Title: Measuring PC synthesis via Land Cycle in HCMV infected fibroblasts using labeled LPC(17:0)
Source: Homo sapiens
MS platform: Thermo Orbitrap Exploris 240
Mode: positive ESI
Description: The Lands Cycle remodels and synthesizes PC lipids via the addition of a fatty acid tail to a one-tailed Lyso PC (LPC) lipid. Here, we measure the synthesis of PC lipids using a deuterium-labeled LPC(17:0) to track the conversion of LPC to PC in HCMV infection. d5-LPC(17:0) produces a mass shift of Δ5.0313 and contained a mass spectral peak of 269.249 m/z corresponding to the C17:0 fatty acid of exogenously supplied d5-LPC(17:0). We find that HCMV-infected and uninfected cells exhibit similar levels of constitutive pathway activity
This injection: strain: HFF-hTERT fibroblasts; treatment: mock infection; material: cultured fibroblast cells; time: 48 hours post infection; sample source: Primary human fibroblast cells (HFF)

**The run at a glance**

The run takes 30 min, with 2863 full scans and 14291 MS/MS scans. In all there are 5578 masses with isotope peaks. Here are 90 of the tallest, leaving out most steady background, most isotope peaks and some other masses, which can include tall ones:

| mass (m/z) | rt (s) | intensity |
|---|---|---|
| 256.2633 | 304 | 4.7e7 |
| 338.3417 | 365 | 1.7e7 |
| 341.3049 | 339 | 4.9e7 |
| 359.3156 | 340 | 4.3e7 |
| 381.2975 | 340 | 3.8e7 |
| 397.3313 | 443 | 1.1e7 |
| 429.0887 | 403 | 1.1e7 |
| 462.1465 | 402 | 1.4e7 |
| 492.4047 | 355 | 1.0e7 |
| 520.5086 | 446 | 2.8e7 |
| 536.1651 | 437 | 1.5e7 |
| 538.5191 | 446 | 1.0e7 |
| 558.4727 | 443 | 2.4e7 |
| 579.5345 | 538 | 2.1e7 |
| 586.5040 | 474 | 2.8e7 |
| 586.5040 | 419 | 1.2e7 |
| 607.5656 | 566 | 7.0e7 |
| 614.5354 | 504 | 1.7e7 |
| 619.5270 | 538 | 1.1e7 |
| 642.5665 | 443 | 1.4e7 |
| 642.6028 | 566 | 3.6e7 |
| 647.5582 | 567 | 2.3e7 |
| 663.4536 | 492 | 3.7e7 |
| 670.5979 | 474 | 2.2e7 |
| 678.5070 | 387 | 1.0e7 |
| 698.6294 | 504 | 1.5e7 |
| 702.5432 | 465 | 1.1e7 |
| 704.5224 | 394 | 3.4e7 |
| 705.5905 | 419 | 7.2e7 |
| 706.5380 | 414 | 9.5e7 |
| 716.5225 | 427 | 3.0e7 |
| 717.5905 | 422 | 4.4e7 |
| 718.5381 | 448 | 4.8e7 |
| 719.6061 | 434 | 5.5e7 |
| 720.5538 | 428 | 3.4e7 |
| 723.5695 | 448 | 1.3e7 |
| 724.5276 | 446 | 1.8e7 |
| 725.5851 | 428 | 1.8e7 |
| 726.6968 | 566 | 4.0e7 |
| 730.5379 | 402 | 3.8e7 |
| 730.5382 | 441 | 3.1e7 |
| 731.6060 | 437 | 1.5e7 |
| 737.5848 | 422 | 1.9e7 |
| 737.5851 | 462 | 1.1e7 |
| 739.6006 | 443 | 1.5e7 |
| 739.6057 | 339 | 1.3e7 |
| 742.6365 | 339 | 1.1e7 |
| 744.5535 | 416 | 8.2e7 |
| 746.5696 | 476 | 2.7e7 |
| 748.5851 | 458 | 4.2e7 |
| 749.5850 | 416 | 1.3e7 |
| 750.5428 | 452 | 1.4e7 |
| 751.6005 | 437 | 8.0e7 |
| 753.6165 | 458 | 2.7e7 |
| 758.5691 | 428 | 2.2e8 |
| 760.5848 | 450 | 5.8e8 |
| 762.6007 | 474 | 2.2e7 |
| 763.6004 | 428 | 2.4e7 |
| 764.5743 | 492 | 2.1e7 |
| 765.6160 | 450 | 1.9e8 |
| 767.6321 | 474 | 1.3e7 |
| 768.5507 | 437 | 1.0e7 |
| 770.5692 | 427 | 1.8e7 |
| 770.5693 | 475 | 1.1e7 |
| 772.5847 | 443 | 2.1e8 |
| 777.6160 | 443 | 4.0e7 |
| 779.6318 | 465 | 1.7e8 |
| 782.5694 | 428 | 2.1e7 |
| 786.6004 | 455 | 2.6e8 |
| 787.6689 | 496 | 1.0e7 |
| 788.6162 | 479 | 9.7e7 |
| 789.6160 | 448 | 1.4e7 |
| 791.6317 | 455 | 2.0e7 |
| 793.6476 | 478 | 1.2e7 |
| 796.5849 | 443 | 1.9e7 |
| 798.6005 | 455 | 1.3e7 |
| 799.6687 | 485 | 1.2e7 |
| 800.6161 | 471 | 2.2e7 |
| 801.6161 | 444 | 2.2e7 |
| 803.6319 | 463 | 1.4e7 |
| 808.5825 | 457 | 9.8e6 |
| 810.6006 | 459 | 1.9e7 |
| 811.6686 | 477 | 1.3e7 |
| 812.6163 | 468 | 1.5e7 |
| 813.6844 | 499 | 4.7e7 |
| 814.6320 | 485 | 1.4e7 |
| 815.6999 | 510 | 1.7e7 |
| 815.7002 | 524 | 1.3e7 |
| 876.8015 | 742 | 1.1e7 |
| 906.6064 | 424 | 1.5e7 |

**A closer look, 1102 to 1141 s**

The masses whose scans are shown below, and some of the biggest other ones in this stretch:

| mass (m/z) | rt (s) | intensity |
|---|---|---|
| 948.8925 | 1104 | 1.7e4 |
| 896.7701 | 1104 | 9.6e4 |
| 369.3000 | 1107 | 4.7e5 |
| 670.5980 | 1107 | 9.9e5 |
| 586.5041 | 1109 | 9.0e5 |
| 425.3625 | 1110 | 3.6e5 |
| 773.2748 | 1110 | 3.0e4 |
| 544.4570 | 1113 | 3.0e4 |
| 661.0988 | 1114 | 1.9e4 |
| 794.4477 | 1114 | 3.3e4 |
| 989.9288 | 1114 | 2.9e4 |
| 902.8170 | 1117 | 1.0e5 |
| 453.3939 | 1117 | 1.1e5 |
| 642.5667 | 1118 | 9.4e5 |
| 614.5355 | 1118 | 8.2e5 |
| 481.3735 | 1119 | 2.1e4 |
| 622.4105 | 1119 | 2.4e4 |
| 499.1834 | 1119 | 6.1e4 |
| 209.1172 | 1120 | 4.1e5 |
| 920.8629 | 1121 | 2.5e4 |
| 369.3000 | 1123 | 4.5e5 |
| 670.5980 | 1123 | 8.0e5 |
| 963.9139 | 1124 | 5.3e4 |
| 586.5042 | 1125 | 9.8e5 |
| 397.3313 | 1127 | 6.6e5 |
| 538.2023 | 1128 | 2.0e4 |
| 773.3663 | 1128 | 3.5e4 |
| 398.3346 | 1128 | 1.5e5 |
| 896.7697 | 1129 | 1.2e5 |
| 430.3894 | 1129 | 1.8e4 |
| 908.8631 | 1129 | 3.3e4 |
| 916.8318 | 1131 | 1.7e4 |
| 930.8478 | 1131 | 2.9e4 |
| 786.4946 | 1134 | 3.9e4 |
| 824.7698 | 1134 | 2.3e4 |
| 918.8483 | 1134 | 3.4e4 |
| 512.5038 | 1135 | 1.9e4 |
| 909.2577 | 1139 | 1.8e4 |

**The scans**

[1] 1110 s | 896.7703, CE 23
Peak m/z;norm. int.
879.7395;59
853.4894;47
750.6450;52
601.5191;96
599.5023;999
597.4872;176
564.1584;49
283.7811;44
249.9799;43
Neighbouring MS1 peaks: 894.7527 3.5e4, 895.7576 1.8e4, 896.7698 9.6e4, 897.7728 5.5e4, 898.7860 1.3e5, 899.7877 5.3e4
[M+NH4]+ of TG 54:6, C57H98O6 (rule-based lipid annotation).
Peaks: 597.4872 C39H65O4+; 599.5023 C39H67O4+; 601.5191 C39H69O4+

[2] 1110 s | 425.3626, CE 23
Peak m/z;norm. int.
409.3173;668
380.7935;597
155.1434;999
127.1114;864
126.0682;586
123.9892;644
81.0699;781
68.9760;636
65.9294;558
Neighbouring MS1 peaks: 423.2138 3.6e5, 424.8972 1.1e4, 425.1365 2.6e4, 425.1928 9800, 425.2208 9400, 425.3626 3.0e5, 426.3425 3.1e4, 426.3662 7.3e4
Ion formula C26H49O4+; adduct and structure open. May be an in-source fragment.
Peaks: 81.0699 C6H9+; 127.1114 C8H15O+; 155.1434 C10H19O+

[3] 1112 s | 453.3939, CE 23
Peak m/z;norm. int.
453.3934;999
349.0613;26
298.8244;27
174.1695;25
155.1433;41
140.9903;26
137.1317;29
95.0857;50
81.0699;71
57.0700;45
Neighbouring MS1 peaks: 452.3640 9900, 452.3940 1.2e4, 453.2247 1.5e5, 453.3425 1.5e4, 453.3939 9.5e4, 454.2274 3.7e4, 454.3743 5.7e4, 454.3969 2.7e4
Ion formula C28H53O4+; adduct and structure open.
Peaks: 57.0700 C4H9+; 81.0699 C6H9+; 95.0857 C7H11+; 137.1317 C10H17+; 155.1433 C10H19O+; 453.3934 C28H53O4+ precursor
Possible structures for C28H52O4 [M+H]+ (probability): 8-methylnonanoyl (Z,12R)-12-hydroxyoctadec-9-enoate, CCCCCCC(O)CC=CCCCCCCCC(=O)OC(=O)CCCCCCC(C)C, p=0.14; other, p=0.86

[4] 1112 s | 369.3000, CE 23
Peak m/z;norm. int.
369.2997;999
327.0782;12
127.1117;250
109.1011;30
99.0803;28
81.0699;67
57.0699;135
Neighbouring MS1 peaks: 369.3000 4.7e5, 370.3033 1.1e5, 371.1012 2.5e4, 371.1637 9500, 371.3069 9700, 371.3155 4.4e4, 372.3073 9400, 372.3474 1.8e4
Ion formula C22H41O4+; adduct and structure open. Likely class: Fatty Acyls. May be an in-source fragment.
Peaks: 57.0699 C4H9+; 81.0699 C6H9+; 99.0803 C6H11O+; 109.1011 C8H13+; 127.1117 C8H15O+; 369.2997 C22H41O4+ precursor

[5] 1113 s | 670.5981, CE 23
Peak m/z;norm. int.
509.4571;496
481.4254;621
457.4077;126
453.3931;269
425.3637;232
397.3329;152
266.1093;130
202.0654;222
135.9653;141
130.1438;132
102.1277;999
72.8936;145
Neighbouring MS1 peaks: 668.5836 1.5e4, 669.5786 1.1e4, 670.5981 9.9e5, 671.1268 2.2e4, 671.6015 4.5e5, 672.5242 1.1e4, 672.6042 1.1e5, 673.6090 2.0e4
Ion formula C40H80NO6+; adduct and structure open. Likely class: Glycerolipids.
Peaks: 453.3931 C28H53O4+; 481.4254 C30H57O4+; 509.4571 C32H61O4+

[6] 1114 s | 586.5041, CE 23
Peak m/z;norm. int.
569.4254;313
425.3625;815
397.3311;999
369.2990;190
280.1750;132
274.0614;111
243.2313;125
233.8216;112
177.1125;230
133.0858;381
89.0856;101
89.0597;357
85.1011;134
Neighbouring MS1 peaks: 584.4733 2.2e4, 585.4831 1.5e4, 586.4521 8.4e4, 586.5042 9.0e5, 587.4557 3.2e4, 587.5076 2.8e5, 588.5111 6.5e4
Best ion formula, uncertain: C34H68NO6+.
Peaks: 85.1011 C6H13+; 243.2313 C15H31O2+; 280.1750 C12H26NO6+; 369.2990 C22H41O4+; 397.3311 C24H45O4+; 425.3625 C26H49O4+

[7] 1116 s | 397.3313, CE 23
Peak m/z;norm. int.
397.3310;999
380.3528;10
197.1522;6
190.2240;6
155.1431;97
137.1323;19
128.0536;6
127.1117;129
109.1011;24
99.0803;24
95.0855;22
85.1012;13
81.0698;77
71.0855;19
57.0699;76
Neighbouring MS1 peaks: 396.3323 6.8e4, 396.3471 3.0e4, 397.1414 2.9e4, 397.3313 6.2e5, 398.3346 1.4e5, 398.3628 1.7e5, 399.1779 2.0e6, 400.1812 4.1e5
Ion formula C24H45O4+; adduct and structure open. Likely class: Fatty Acyls.
Peaks: 57.0699 C4H9+; 71.0855 C5H11+; 81.0698 C6H9+; 85.1012 C6H13+; 95.0855 C7H11+; 99.0803 C6H11O+; 109.1011 C8H13+; 127.1117 C8H15O+; 137.1323 C10H17+; 155.1431 C10H19O+; 397.3310 C24H45O4+ precursor

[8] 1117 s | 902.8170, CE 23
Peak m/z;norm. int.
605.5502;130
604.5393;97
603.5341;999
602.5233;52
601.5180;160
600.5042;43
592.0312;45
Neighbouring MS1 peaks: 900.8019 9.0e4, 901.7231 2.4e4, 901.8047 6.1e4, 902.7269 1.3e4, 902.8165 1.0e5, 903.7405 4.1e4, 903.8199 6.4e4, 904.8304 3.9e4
Level 3: TG 54:3 | C57H104O6 | [M+NH4]+.
Peaks: 601.5180 C39H69O4+; 603.5341 C39H71O4+; 605.5502 C39H73O4+

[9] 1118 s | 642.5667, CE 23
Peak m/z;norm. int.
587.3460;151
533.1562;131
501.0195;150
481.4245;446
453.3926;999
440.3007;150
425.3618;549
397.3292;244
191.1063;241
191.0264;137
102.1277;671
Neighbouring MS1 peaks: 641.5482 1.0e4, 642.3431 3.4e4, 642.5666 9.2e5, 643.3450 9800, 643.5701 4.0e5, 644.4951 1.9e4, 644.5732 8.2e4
Ion formula C38H76NO6+; adduct and structure open. Likely class: Glycerolipids.
Peaks: 191.1063 C12H15O2+; 425.3618 C26H49O4+; 453.3926 C28H53O4+; 481.4245 C30H57O4+

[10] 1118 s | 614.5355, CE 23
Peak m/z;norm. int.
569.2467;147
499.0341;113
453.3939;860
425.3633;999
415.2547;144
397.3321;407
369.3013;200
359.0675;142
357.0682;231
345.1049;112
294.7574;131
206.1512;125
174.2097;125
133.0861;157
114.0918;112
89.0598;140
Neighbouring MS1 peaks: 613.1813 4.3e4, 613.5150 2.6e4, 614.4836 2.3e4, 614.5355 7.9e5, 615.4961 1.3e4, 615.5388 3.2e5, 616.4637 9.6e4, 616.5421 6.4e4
C36H72NO6+; most likely C36H68O6 as [M+NH4]+. No structure assigned. Likely class: Glycerolipids.
Peaks: 397.3321 C24H45O4+; 425.3633 C26H49O4+; 453.3939 C28H53O4+

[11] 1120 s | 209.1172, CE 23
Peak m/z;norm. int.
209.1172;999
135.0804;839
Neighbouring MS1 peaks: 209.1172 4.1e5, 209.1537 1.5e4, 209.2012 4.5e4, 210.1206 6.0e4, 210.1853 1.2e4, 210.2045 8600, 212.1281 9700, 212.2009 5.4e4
Ion formula C12H17O3+; adduct and structure open.
Peaks: 135.0804 C9H11O+ (C3H6O2 lost); 209.1172 C12H17O3+ precursor

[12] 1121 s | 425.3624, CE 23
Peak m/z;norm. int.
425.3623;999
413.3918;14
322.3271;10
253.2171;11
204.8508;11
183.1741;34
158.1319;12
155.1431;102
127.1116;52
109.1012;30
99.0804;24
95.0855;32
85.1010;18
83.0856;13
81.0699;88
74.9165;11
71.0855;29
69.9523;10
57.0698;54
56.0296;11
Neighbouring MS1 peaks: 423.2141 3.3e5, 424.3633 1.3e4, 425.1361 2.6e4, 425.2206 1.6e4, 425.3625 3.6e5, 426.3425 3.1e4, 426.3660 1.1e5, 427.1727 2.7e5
Ion formula C26H49O4+; adduct and structure open. May be an in-source fragment.
Peaks: 57.0698 C4H9+; 71.0855 C5H11+; 81.0699 C6H9+; 83.0856 C6H11+; 85.1010 C6H13+; 95.0855 C7H11+; 99.0804 C6H11O+; 109.1012 C8H13+; 127.1116 C8H15O+; 155.1431 C10H19O+; 183.1741 C12H23O+; 425.3623 C26H49O4+ precursor

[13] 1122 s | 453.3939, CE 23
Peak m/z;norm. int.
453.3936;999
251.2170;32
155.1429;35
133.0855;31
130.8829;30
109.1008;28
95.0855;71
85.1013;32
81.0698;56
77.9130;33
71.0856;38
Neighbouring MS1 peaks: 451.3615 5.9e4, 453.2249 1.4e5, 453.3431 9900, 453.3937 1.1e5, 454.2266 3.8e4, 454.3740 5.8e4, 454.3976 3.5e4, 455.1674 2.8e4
C28H53O4+; most likely C28H54O5 as [M+H-H2O]+. No structure assigned. Likely class: Glycerolipids.
Peaks: 71.0856 C5H11+; 81.0698 C6H9+; 85.1013 C6H13+; 95.0855 C7H11+; 109.1008 C8H13+; 155.1429 C10H19O+; 453.3936 C28H53O4+ precursor

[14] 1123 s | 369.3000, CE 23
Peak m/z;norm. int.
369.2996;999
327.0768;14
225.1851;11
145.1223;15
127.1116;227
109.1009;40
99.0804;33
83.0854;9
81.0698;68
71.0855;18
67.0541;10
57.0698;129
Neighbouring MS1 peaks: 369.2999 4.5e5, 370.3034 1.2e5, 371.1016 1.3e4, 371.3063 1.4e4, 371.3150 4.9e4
Ion formula C22H41O4+; adduct and structure open. Likely class: Fatty Acyls. May be an in-source fragment.
Peaks: 57.0698 C4H9+; 67.0541 C5H7+; 71.0855 C5H11+; 81.0698 C6H9+; 83.0854 C6H11+; 99.0804 C6H11O+; 109.1009 C8H13+; 127.1116 C8H15O+; 145.1223 C8H17O2+; 225.1851 C14H25O2+; 369.2996 C22H41O4+ precursor

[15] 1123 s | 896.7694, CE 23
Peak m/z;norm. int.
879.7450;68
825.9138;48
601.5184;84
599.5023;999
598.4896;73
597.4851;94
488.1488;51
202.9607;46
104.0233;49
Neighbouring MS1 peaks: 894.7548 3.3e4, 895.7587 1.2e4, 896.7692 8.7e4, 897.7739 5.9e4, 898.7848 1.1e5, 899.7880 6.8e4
Lipid: TG 54:6 (C57H98O6, [M+NH4]+).
Peaks: 599.5023 C39H67O4+; 601.5184 C39H69O4+; 879.7450 C57H99O6+ (NH3 lost)

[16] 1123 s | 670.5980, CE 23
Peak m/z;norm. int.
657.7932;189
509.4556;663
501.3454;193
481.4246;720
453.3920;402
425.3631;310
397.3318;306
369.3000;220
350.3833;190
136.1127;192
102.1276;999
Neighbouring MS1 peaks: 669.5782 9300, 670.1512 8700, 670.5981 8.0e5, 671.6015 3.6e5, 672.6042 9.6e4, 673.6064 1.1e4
Ion formula C40H80NO6+; adduct and structure open. Likely class: Glycerolipids.
Peaks: 369.3000 C22H41O4+; 397.3318 C24H45O4+; 425.3631 C26H49O4+; 481.4246 C30H57O4+; 509.4556 C32H61O4+

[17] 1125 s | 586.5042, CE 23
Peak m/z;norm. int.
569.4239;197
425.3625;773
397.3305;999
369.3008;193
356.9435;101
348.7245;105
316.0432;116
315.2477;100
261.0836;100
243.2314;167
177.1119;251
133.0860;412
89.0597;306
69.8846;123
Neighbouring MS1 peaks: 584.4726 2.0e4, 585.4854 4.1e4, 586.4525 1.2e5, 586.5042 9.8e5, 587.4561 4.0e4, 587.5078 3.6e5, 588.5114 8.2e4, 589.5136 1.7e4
Best ion formula, uncertain: C34H68NO6+.
Peaks: 243.2314 C15H31O2+; 369.3008 C22H41O4+; 397.3305 C24H45O4+; 425.3625 C26H49O4+

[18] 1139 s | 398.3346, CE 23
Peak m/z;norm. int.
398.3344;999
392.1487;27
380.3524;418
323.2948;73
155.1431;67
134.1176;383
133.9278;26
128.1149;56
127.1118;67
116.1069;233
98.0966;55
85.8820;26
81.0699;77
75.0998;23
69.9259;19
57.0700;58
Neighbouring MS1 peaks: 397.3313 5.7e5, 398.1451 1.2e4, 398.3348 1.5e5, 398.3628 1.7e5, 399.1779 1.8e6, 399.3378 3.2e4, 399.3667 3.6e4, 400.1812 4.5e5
Ion formula C24H45O4+; adduct and structure open. What was isolated is the M+1 isotope of that ion. The spectrum may be mixed.

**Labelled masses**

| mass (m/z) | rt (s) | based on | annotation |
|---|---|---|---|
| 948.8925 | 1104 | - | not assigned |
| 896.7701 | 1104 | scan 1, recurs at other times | TG 54:6, C57H98O6 [M+NH4]+ (perhaps background, or a peak's tail) |
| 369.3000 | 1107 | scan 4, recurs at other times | C22H41O4+ (perhaps background, or a peak's tail) |
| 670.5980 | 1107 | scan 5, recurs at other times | C40H80NO6+ (perhaps background, or a peak's tail) |
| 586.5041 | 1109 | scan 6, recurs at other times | tentatively C34H68NO6+ (perhaps background, or a peak's tail) |
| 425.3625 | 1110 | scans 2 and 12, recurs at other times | C26H49O4+ (perhaps background, or a peak's tail) |
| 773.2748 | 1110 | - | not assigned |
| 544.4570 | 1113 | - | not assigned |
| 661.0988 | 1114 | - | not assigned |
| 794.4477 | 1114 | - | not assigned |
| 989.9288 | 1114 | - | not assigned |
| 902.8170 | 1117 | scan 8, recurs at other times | TG 54:3, C57H104O6 [M+NH4]+ (perhaps background, or a peak's tail) |
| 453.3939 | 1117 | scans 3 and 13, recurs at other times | probably C28H54O5 [M+H-H2O]+ (perhaps background, or a peak's tail) |
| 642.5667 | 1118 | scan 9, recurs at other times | C38H76NO6+ (perhaps background, or a peak's tail) |
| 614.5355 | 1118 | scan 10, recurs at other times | probably C36H68O6 [M+NH4]+ (perhaps background, or a peak's tail) |
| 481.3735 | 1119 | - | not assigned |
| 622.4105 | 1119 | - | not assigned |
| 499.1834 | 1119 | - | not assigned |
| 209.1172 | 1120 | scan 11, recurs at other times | C12H17O3+ (perhaps background, or a peak's tail) |
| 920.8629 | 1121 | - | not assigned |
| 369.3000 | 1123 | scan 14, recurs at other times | C22H41O4+ (perhaps background, or a peak's tail) |
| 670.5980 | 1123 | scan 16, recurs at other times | C40H80NO6+ (perhaps background, or a peak's tail) |
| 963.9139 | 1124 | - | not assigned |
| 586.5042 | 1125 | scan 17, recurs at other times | tentatively C34H68NO6+ (perhaps background, or a peak's tail) |
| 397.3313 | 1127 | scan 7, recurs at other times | C24H45O4+ (perhaps background, or a peak's tail) |
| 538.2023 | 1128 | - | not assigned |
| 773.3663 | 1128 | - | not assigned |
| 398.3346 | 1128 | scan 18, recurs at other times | perhaps an isotope peak of C24H45O4+ (perhaps background, or a peak's tail) |
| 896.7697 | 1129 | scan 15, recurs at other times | TG 54:6, C57H98O6 [M+NH4]+ (perhaps background, or a peak's tail) |
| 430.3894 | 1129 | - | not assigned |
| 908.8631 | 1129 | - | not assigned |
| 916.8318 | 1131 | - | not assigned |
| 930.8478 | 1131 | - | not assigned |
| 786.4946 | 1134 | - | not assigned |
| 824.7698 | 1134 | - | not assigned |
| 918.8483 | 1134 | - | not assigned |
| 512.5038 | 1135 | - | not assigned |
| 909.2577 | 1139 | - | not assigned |